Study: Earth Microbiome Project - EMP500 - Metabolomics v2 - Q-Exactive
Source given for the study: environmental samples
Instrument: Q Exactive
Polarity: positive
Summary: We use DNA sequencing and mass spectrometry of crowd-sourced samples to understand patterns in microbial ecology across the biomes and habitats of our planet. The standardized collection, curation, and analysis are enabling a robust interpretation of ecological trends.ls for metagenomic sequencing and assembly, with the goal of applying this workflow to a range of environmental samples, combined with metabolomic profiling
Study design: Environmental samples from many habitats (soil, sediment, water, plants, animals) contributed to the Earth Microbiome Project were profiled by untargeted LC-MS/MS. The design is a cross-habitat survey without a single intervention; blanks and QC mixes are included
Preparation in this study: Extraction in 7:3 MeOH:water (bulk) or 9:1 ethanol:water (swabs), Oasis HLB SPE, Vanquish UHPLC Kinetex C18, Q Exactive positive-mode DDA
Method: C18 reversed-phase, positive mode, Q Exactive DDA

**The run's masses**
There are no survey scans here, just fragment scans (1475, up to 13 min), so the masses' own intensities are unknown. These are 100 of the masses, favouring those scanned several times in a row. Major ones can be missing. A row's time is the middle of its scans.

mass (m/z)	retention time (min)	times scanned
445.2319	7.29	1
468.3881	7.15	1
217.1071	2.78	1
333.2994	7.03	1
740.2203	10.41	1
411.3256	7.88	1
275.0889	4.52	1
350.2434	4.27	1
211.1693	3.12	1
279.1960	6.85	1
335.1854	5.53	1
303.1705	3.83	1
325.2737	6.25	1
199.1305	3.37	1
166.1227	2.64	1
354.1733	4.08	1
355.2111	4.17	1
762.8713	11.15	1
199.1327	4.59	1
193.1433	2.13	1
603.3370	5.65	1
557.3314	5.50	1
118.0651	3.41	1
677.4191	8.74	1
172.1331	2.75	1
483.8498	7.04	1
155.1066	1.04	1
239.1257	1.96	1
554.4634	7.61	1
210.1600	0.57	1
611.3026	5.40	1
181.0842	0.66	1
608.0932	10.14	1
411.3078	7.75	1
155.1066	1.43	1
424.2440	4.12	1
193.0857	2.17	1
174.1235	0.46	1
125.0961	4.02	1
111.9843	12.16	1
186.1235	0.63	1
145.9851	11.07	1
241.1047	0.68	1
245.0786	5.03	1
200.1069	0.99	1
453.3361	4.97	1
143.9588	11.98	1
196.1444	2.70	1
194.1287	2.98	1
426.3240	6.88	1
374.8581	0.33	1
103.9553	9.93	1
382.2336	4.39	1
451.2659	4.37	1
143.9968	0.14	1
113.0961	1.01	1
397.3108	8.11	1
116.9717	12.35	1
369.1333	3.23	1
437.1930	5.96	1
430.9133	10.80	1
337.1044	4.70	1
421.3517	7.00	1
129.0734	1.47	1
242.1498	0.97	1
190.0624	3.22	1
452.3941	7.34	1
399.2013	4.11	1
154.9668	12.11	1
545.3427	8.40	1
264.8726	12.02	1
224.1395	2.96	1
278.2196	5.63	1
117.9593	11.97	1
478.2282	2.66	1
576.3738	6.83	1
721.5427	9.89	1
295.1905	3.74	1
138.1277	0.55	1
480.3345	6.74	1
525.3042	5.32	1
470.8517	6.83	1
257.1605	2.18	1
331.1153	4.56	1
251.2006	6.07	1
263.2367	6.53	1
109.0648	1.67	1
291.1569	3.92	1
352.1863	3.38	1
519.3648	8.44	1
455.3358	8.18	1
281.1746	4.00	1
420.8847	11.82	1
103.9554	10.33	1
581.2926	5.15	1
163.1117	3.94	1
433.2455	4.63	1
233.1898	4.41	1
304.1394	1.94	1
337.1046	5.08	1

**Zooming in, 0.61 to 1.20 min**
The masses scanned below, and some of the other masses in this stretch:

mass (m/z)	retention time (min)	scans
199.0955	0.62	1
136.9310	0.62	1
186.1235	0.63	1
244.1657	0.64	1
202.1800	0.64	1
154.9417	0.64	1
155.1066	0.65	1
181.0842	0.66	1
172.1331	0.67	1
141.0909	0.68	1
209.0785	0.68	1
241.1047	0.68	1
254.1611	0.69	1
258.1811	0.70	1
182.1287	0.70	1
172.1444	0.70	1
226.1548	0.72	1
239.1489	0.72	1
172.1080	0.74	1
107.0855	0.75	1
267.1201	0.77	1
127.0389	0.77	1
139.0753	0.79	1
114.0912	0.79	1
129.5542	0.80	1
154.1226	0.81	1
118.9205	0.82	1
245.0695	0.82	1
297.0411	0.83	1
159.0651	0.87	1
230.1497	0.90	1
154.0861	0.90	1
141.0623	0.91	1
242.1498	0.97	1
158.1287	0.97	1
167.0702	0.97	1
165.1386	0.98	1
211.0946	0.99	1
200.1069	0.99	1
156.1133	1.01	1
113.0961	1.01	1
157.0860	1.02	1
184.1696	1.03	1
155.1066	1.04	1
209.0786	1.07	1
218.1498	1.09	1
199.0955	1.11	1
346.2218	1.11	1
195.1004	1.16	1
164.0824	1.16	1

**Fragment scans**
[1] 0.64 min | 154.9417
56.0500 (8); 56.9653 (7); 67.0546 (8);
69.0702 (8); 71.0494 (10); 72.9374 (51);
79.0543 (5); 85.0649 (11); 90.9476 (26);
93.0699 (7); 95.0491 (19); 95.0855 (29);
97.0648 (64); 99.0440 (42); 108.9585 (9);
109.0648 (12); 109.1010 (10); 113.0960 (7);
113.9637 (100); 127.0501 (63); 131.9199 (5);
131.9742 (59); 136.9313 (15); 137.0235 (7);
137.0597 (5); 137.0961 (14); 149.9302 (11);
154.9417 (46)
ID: Likely inorganic or metal-containing ion. A better scan would help confirm this. Estimated probability 0.78.

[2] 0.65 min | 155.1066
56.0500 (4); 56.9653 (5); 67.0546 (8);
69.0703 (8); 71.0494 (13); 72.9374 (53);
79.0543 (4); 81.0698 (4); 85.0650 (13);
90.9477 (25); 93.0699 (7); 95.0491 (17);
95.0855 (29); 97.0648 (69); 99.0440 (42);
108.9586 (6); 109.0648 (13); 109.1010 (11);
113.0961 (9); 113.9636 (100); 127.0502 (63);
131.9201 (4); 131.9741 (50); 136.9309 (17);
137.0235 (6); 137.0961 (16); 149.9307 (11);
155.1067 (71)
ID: Ion C9H15O2+, likely [M+H]+ of C9H14O2; structure open.

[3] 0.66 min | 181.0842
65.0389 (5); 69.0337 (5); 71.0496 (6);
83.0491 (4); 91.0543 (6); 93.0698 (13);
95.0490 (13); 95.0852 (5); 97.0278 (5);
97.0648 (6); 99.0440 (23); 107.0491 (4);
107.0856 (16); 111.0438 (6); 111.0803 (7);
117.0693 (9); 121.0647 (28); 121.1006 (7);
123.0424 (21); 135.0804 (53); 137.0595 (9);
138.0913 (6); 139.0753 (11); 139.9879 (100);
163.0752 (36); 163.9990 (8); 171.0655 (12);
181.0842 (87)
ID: Small ions: 139.0753 C8H11O2+, 135.0804 C9H11O+, 121.1006 C9H13+, 121.0647 C8H9O+, 111.0803 C7H11O+, 111.0438 C6H7O2+, 107.0856 C8H11+, 99.0440 C5H7O2+, 97.0648 C6H9O+, 95.0490 C6H7O+, 93.0698 C7H9+, 91.0543 C7H7+, 71.0496 C4H7O+, 69.0337 C4H5O+.

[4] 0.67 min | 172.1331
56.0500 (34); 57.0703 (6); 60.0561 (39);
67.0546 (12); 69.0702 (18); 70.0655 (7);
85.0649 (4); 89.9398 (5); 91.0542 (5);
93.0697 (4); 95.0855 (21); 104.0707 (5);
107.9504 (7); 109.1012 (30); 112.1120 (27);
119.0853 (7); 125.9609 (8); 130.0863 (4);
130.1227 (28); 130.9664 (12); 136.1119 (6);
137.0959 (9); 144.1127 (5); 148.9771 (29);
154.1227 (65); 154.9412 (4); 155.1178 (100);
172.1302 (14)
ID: The ion is C9H18NO2+. Estimated probability 0.94.
Annotated peaks: 56.0500 = C3H6N+ loss of C6H12O2; 57.0703 = C4H9+ loss of C5H9NO2; 67.0546 = C5H7+ loss of C4H11NO2; 69.0702 = C5H9+ loss of C4H9NO2; 70.0655 = C4H8N+ loss of C5H10O2; 85.0649 = C5H9O+ loss of C4H9NO; 91.0542 = C7H7+; 93.0697 = C7H9+; 95.0855 = C7H11+ loss of C2H7NO2; 104.0707 = C4H10NO2+ loss of C5H8; 109.1012 = C8H13+ loss of CH5NO2; 112.1120 = C7H14N+ loss of C2H4O2; 119.0853 = C9H11+ loss of 2 H2O + NH3; 130.0863 = C6H12NO2+ loss of C3H6; 130.1227 = C7H16NO+ loss of C2H2O; 136.1119 = C9H14N+ loss of 2 H2O; 137.0959 = C9H13O+ loss of H2O + NH3; 154.1227 = C9H16NO+ loss of H2O

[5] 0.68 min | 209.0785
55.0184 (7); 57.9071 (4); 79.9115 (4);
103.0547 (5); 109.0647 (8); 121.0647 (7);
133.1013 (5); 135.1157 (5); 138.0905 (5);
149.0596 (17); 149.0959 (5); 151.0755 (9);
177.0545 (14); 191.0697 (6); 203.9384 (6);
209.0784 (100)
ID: The ion is C9H14NaO4+. This ion alone may not settle the call.

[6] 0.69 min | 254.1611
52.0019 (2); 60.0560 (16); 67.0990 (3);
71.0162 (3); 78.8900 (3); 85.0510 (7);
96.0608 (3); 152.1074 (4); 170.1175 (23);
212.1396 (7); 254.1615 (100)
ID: Ion formula probably C11H20N5O2+. A better scan would help confirm this. Estimated probability 0.70.
Possible structures for C11H19N5O2 [M+H]+ (probability): Verpacamide A, NC(N)=NCCCC1NC(=O)C2CCCN2C1=O: 0.25; something else: 0.75
Annotated peaks: 152.1074 = C9H14NO+ loss of C2H6N4O; 170.1175 = C9H16NO2+ loss of C2H4N4; 212.1396 = C10H18N3O2+ loss of CH2N2; 254.1615 = C11H20N5O2+ precursor

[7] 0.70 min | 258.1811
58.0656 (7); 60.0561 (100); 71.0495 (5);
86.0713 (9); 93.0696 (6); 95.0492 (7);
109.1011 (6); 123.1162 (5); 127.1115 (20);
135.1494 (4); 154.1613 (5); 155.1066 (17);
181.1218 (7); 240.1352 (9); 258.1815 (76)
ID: Ion formula probably C12H24N3O3+. Estimated probability 0.51.
Annotated peaks: 58.0656 = C3H8N+; 71.0495 = C4H7O+ loss of C8H17N3O2; 86.0713 = C3H8N3+ loss of C9H16O3; 93.0696 = C7H9+ loss of C5H15N3O3; 95.0492 = C6H7O+ loss of C6H17N3O2; 109.1011 = C8H13+ loss of C4H11N3O3; 123.1162 = C9H15+ loss of C3H9N3O3; 127.1115 = C8H15O+ loss of C4H9N3O2; 155.1066 = C9H15O2+ loss of C3H9N3O; 181.1218 = C11H17O2+ loss of CH7N3O; 258.1815 = C12H24N3O3+ precursor

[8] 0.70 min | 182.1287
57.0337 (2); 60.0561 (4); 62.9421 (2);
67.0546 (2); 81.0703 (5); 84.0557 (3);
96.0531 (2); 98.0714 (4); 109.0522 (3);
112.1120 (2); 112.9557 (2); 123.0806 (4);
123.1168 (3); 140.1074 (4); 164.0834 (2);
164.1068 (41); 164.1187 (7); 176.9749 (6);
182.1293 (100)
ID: Ion formula probably C9H16N3O+.

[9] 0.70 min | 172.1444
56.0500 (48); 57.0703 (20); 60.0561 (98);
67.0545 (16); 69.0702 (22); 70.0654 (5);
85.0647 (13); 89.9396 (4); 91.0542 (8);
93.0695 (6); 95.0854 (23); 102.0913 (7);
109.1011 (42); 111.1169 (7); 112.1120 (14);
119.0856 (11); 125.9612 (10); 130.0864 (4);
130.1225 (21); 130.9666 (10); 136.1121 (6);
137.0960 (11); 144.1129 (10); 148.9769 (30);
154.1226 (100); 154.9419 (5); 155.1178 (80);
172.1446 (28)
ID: Ion C8H18N3O+, likely [M+H]+ of C8H17N3O; structure open. Estimated probability 0.91.
Annotated peaks: 56.0500 = C3H6N+ loss of C5H12N2O; 57.0703 = C4H9+ loss of C4H9N3O; 67.0545 = C5H7+ loss of C3H11N3O; 69.0702 = C5H9+ loss of C3H9N3O; 70.0654 = C4H8N+ loss of C4H10N2O; 85.0647 = C5H9O+ loss of C3H9N3; 91.0542 = C7H7+; 93.0695 = C7H9+; 95.0854 = C7H11+ loss of CH7N3O; 102.0913 = C5H12NO+ loss of C3H6N2; 112.1120 = C7H14N+ loss of CH4N2O; 130.1225 = C7H16NO+ loss of CH2N2; 144.1129 = C6H14N3O+ loss of C2H4; 155.1178 = C8H15N2O+ loss of NH3; 172.1446 = C8H18N3O+ precursor

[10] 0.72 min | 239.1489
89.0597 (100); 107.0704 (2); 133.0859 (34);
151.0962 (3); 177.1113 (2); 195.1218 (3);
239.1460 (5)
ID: Likely pentaethylene glycol, OCCOCCOCCOCCOCCO (C10H22O6, [M+H]+). Estimated probability 0.90.
Possible structures for C10H22O6 [M+H]+ (probability): pentaethylene glycol, OCCOCCOCCOCCOCCO: 0.90; something else: 0.10
Annotated peaks: 89.0597 = C4H9O2+ from *CCOCCO; 133.0859 = C6H13O3+ from *CCOCCOCCO; 239.1460 = C10H23O6+ precursor

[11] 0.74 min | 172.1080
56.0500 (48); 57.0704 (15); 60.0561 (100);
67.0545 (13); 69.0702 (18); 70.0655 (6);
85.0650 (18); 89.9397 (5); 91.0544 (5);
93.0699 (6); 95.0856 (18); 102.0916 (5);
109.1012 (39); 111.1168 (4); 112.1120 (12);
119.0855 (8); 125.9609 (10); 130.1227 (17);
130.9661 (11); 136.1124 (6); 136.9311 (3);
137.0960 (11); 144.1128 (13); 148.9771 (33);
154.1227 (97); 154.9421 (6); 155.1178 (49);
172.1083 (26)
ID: Ion C7H14N3O2+, likely [M+H]+ of C7H13N3O2; structure open.

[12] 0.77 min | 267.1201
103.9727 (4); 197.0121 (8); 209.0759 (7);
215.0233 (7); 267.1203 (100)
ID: Ion formula probably C12H20NaO5+. A better scan would help confirm this.

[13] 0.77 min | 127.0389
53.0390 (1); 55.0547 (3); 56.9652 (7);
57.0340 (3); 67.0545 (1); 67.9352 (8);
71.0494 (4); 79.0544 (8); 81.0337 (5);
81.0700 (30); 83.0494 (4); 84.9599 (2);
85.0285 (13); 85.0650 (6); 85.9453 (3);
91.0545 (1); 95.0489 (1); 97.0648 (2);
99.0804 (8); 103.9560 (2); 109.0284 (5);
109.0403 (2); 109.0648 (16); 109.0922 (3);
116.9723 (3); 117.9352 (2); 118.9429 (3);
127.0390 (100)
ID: The ion is C6H7O3+.

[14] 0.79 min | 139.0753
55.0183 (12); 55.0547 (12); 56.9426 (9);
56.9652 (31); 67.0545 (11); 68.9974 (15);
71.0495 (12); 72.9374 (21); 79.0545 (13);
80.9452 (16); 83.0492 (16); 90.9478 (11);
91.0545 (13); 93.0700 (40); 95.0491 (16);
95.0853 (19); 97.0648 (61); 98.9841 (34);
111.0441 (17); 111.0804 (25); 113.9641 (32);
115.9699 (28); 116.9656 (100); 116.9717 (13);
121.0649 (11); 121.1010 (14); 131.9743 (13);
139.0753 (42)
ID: The ion is C8H11O2+.

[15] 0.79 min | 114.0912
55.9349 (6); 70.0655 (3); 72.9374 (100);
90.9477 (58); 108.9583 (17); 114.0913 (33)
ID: Ion formula probably C6H12NO+. Much of the strong signal is not assigned to this ion.

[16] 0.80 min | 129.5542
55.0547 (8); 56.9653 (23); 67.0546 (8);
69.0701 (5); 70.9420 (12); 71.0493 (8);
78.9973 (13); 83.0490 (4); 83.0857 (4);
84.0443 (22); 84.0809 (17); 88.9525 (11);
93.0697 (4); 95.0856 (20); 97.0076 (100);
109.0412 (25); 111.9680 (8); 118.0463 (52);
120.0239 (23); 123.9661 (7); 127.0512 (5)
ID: No confident match or formula.

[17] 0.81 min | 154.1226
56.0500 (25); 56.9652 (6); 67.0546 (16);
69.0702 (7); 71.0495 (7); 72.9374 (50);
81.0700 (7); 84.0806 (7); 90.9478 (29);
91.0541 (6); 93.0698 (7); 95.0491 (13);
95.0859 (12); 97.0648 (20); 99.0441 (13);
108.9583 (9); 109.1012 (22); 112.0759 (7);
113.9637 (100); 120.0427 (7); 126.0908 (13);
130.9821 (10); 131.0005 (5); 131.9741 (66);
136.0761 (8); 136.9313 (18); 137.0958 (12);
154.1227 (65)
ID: The ion is C9H16NO+. Much of the strong signal is not assigned to this ion.

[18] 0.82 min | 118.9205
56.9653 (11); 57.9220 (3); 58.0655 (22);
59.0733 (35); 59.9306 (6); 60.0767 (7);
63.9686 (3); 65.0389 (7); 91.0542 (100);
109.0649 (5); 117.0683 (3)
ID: Unassigned.

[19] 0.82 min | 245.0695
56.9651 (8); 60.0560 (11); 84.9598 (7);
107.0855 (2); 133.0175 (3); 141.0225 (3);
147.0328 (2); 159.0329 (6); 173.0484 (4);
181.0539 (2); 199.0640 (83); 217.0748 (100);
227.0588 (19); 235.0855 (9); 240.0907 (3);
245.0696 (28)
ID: Likely metal adduct ion. Estimated probability 0.85.

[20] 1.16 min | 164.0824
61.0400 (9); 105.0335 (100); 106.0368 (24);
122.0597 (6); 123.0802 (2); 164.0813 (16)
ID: Ion C8H10N3O+, likely [M+H]+ of C8H9N3O; structure open. Estimated probability 0.97.
Possible structures for C8H9N3O [M+H]+ (probability): N-(diaminomethylidene)benzamide, NC(N)=NC(=O)c1ccccc1: 0.48; something else: 0.52
Annotated peaks: 105.0335 = C7H5O+ loss of CH5N3; 122.0597 = C7H8NO+ loss of CH2N2; 164.0813 = C8H10N3O+ precursor

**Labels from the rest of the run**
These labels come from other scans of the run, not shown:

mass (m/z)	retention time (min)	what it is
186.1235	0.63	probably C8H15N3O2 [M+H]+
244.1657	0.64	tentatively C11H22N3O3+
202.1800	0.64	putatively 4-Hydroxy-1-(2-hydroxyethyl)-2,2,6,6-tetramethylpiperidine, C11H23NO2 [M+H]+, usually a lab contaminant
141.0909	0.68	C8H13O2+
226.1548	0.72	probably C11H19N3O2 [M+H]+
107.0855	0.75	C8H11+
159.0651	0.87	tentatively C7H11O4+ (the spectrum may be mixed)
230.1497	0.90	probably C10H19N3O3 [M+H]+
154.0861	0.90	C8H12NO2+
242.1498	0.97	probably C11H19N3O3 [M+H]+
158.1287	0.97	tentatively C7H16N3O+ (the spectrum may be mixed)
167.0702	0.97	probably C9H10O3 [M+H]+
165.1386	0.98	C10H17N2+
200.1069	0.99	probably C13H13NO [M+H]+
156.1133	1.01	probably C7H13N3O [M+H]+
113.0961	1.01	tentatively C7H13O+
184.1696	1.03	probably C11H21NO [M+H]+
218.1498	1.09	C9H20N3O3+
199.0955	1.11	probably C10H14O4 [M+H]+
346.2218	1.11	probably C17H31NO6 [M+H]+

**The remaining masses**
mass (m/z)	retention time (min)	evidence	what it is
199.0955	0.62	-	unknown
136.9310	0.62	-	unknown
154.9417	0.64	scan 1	probably an inorganic or metal-containing ion
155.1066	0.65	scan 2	probably C9H14O2 [M+H]+
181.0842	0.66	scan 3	unknown
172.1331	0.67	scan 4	C9H18NO2+
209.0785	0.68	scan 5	probably C9H14NaO4+
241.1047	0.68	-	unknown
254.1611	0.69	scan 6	tentatively C11H20N5O2+
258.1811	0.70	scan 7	tentatively C12H24N3O3+
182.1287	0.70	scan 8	tentatively C9H16N3O+
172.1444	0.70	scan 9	probably C8H17N3O [M+H]+
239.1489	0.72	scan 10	likely pentaethylene glycol, C10H22O6 [M+H]+, usually a lab contaminant
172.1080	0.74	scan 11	probably C7H13N3O2 [M+H]+
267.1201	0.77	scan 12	tentatively C12H20NaO5+
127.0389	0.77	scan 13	probably C6H7O3+
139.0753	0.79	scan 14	probably C8H11O2+
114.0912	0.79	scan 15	tentatively C6H12NO+ (the spectrum may be mixed)
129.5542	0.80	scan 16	unknown
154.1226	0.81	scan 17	probably C9H16NO+ (the spectrum may be mixed)
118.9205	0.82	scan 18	unknown
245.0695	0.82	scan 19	probably a metal adduct ion
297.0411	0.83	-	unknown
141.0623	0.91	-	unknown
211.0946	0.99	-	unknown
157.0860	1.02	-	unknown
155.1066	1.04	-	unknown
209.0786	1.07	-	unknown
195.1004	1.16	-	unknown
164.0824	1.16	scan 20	probably C8H9N3O [M+H]+